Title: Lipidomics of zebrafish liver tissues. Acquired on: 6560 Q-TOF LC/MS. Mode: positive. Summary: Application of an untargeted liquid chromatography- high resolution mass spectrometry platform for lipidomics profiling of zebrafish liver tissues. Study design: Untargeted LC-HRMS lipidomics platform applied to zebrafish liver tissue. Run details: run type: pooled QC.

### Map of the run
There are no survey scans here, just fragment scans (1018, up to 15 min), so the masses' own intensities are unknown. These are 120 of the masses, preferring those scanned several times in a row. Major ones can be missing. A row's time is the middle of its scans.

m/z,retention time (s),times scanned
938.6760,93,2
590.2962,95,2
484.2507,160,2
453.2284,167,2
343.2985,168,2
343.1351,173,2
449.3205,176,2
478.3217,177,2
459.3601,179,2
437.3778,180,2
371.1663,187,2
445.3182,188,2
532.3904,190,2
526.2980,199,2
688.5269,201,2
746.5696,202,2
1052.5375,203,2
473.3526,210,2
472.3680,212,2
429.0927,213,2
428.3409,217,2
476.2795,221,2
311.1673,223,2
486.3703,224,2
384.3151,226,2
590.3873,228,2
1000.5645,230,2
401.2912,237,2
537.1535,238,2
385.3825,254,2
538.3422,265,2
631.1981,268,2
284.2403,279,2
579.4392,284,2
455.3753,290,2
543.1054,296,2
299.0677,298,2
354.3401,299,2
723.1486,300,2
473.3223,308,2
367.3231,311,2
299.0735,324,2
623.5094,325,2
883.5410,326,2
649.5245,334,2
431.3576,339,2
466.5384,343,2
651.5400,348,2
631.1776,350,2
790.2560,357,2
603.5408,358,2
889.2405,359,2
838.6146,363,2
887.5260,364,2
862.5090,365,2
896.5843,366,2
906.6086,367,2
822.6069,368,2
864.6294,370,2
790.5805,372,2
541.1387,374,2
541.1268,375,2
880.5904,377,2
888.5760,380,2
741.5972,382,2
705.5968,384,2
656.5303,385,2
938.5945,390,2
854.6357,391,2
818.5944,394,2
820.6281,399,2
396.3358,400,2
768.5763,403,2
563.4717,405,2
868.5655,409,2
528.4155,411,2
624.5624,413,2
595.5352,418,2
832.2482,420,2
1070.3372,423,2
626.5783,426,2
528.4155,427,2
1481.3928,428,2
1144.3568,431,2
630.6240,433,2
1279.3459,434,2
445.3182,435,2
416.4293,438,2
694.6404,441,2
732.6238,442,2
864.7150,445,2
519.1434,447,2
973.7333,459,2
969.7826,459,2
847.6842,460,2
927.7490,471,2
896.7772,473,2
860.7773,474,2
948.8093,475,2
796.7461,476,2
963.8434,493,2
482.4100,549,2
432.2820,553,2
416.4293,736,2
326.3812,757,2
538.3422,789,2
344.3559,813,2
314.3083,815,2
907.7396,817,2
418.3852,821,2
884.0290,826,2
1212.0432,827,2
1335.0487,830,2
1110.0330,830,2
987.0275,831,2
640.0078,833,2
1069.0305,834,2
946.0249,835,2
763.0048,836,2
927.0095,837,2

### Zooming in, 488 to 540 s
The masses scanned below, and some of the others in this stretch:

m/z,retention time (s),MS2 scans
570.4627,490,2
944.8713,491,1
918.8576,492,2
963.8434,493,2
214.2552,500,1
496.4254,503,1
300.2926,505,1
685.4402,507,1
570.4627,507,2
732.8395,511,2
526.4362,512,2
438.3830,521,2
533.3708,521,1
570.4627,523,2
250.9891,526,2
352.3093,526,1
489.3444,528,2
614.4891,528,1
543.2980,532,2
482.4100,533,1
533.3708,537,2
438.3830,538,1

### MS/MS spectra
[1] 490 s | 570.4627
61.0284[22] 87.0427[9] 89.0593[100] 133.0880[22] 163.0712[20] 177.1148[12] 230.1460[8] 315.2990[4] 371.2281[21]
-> Ion formula C29H64NO9+; adduct and structure open.
Peak formulas, by exact mass: m/z 61.0284 C2H5O2+; m/z 89.0593 C4H9O2+; m/z 177.1148 C11H15NO+•; m/z 371.2281 C16H35O9+

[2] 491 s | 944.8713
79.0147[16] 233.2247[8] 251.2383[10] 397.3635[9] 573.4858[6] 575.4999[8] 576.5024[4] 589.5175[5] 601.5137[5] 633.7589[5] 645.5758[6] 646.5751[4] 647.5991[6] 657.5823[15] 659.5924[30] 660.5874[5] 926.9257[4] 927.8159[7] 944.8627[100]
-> Lipid: TG 57:3 (C60H110O6, [M+NH4]+). Only the total of carbons and double bonds is known.
Peak formulas, by exact mass: m/z 233.2247 C17H29+; m/z 251.2383 C17H31O+; m/z 573.4858 C37H65O4+; m/z 575.4999 C37H67O4+; m/z 589.5175 C38H69O4+; m/z 646.5751 C41H76NO4+; m/z 647.5991 C42H79O4+; m/z 657.5823 C43H77O4+; m/z 659.5924 C43H79O4+; m/z 660.5874 C42H78NO4+; m/z 944.8627 C60H114NO6+ precursor

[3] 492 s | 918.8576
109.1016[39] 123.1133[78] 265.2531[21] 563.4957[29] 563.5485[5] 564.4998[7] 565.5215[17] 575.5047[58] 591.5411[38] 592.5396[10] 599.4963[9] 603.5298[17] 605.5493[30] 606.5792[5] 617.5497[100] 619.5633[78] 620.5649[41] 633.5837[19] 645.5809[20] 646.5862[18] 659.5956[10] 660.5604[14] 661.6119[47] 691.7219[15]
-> Level 3: TG 55:2 | C58H108O6 | [M+NH4]+. Only the total of carbons and double bonds is known.
Peak formulas, by exact mass: m/z 109.1016 C8H13+; m/z 265.2531 C18H33O+; m/z 565.5215 C36H69O4+; m/z 575.5047 C37H67O4+; m/z 605.5493 C39H73O4+; m/z 606.5792 C39H76NO3+; m/z 617.5497 C40H73O4+; m/z 619.5633 C40H75O4+; m/z 633.5837 C41H77O4+; m/z 645.5809 C42H77O4+; m/z 646.5862 C42H78O4+•; m/z 659.5956 C43H79O4+; m/z 661.6119 C43H81O4+

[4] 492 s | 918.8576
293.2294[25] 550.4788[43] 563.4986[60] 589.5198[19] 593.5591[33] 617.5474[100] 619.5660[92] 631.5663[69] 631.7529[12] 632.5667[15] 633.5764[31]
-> Ion formula C58H112NO6+; adduct and structure open. Likely class: Glycerolipids.
Peak formulas, by exact mass: m/z 550.4788 C34H64NO4+; m/z 589.5198 C38H69O4+; m/z 617.5474 C40H73O4+; m/z 619.5660 C40H75O4+; m/z 631.5663 C41H75O4+

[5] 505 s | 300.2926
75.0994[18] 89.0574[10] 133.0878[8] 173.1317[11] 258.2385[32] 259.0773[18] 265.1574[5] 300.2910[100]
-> Ion formula probably C18H38NO2+.

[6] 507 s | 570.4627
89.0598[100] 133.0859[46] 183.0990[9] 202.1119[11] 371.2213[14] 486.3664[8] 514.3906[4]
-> Ion C29H64NO9+, likely [M+NH4]+ of C29H60O9; structure open. Likely class: Organooxygen compounds.
Structure candidates for C29H60O9 [M+NH4]+, most likely first: 0.26 CCCCCCCCCCCC(C)OCCOCCOCCOCCOCCOCCOCCOCCO; 0.14 CCCCCCCCCCCCCOCCOCCOCCOCCOCCOCCOCCOCCO; 0.04 CCCCCCCCCCC(CC)OCCOCCOCCOCCOCCOCCOCCOCCO (in silico); 0.03 CCCCCCC(CCCCCC)OCCOCCOCCOCCOCCOCCOCCOCCO (in silico); 0.53 something else
Peak formulas, by exact mass: m/z 89.0598 C4H9O2+; m/z 133.0859 C6H13O3+

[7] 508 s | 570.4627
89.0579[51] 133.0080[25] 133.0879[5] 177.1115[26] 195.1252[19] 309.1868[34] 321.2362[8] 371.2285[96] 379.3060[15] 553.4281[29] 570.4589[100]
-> Ion C29H64NO9+, likely [M+NH4]+ of C29H60O9; structure open.
Structure candidates for C29H60O9 [M+NH4]+, most likely first: 0.10 CCCCCCCCCCCC(C)OCCOCCOCCOCCOCCOCCOCCOCCO; 0.10 CCCCCCCCCCCCCOCCOCCOCCOCCOCCOCCOCCOCCO; 0.03 CC(C)CCCCCCCCCCOCCOCCOCCOCCOCCOCCOCCOCCO; 0.77 something else
Peak formulas, by exact mass: m/z 177.1115 C8H17O4+; m/z 195.1252 C11H17NO2+•; m/z 371.2285 C16H35O9+; m/z 379.3060 C20H43O6+; m/z 553.4281 C29H61O9+ (NH3 lost); m/z 570.4589 C29H64NO9+ precursor

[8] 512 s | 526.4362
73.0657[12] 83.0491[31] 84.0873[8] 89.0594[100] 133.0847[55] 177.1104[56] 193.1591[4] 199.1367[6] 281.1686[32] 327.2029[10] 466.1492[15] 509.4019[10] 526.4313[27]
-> Ion C27H60NO8+, likely [M+NH4]+ of C27H56O8; structure open.
Structure candidates for C27H56O8 [M+NH4]+, most likely first: 0.19 CCCCCCCCCCCCCOCCOCCOCCOCCOCCOCCOCCO; 0.10 CCCCCCCCCCCC(C)OCCOCCOCCOCCOCCOCCOCCO (in silico); 0.71 something else
Peak formulas, by exact mass: m/z 73.0657 C4H9O+; m/z 83.0491 C5H7O+; m/z 327.2029 C14H31O8+; m/z 509.4019 C27H57O8+ (NH3 lost); m/z 526.4313 C27H60NO8+ precursor

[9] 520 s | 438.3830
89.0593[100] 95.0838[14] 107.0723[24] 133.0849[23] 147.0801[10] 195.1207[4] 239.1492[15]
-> Ion formula C23H52NO6+; adduct and structure open.
Peak formulas, by exact mass: m/z 147.0801 C10H11O+; m/z 239.1492 C10H23O6+

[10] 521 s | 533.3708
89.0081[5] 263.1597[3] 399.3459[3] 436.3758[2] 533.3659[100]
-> Ion formula probably C26H54NaO9+. This ion alone may not settle the call.

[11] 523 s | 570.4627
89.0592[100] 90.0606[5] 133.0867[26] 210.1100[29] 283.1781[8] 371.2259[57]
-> Ion C29H64NO9+, likely [M+NH4]+ of C29H60O9; structure open.
Structure candidates for C29H60O9 [M+NH4]+, most likely first: 0.26 CCCCCCCCCCCC(C)OCCOCCOCCOCCOCCOCCOCCOCCO; 0.14 CCCCCCCCCCCCCOCCOCCOCCOCCOCCOCCOCCOCCO; 0.04 CCCCCCCCCCC(CC)OCCOCCOCCOCCOCCOCCOCCOCCO (in silico); 0.03 CCCCCCC(CCCCCC)OCCOCCOCCOCCOCCOCCOCCOCCO (in silico); 0.53 something else
Peak formulas, by exact mass: m/z 89.0592 C4H9O2+; m/z 133.0867 C6H13O3+; m/z 371.2259 C16H35O9+

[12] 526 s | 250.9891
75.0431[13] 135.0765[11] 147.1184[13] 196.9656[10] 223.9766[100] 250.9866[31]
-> Likely inorganic or metal-containing ion. This scan alone may not settle the call.

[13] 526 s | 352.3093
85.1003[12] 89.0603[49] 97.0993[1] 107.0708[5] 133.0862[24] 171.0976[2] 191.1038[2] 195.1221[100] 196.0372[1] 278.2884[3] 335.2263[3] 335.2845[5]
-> Ion formula probably C18H42NO5+. This ion alone may not settle the call.
Peak formulas, by exact mass: m/z 85.1003 C6H13+; m/z 107.0708 C4H11O3+; m/z 195.1221 C8H19O5+

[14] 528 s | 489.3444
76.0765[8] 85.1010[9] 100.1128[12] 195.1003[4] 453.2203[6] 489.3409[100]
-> Ion formula probably C24H50NaO8+. This ion alone may not settle the call.

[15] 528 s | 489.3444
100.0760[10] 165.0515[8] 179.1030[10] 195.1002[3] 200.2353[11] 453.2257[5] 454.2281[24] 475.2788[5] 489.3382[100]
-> Ion formula probably C24H50NaO8+. This ion alone may not settle the call.

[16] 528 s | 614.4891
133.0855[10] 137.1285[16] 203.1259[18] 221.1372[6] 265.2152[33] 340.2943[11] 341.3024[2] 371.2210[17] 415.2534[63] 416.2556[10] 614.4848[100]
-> Ion formula probably C31H68NO10+. This scan alone may not settle the call.
Structure candidates for C31H64O10 [M+NH4]+, most likely first: 0.18 CCCCCCCCCCCCCOCCOCCOCCOCCOCCOCCOCCOCCOCCO; 0.82 something else
Peak formulas, by exact mass: m/z 133.0855 C6H13O3+; m/z 221.1372 C10H21O5+; m/z 265.2152 C17H29O2+; m/z 415.2534 C18H39O10+; m/z 614.4848 C31H68NO10+ precursor

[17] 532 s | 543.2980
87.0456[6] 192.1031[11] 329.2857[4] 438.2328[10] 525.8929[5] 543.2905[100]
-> Ion formula C29H44NaO8+; adduct and structure open. This ion alone may not settle the call.

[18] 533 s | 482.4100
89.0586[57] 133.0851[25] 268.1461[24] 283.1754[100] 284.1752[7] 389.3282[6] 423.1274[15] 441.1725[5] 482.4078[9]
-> Ion C25H56NO7+, likely [M+NH4]+ of C25H52O7; structure open.
Structure candidates for C25H52O7 [M+NH4]+, most likely first: 0.25 CCCCCCCCCCCCCOCCOCCOCCOCCOCCOCCO; 0.05 CCCCCCCCCCCC(C)OCCOCCOCCOCCOCCOCCO (in silico); 0.70 something else
Peak formulas, by exact mass: m/z 283.1754 C12H27O7+; m/z 389.3282 C22H45O5+; m/z 482.4078 C25H56NO7+ precursor

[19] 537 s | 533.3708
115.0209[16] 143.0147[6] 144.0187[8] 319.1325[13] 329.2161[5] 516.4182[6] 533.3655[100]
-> Ion formula probably C26H54NaO9+. This ion alone may not settle the call.

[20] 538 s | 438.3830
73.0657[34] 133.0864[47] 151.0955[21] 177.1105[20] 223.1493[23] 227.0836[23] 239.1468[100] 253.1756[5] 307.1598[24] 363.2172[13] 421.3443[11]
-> Ion formula probably C23H52NO6+. This scan alone may not settle the call.

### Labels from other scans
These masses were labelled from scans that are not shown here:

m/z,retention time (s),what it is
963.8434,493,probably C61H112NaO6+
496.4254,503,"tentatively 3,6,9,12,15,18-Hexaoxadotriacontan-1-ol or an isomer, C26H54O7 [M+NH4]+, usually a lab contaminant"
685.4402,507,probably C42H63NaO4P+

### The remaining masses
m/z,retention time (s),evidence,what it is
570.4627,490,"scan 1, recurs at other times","C29H64NO9+ (perhaps background, or a peak's tail)"
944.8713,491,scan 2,"TG 57:3, C60H110O6 [M+NH4]+"
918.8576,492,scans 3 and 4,"TG 55:2, C58H108O6 [M+NH4]+"
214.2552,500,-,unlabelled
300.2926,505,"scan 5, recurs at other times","tentatively C18H38NO2+ (perhaps background, or a peak's tail)"
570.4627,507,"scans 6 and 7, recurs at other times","probably C29H60O9 [M+NH4]+ (perhaps background, or a peak's tail)"
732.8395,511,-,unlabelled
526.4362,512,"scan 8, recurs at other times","probably C27H56O8 [M+NH4]+ (perhaps background, or a peak's tail)"
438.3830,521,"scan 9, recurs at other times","C23H52NO6+ (perhaps background, or a peak's tail)"
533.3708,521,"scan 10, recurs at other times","tentatively C26H54NaO9+ (perhaps background, or a peak's tail)"
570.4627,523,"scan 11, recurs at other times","probably C29H60O9 [M+NH4]+ (perhaps background, or a peak's tail)"
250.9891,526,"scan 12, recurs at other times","probably an inorganic or metal-containing ion (perhaps background, or a peak's tail)"
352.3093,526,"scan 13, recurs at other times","tentatively C18H42NO5+ (perhaps background, or a peak's tail)"
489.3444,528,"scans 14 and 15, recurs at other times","tentatively C24H50NaO8+ (perhaps background, or a peak's tail)"
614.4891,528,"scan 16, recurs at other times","tentatively C31H68NO10+ (perhaps background, or a peak's tail)"
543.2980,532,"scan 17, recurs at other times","probably C29H44NaO8+ (perhaps background, or a peak's tail)"
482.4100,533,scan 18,probably C25H52O7 [M+NH4]+
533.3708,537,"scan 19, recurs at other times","tentatively C26H54NaO9+ (perhaps background, or a peak's tail)"
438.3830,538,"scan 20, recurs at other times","tentatively C23H52NO6+ (perhaps background, or a peak's tail)"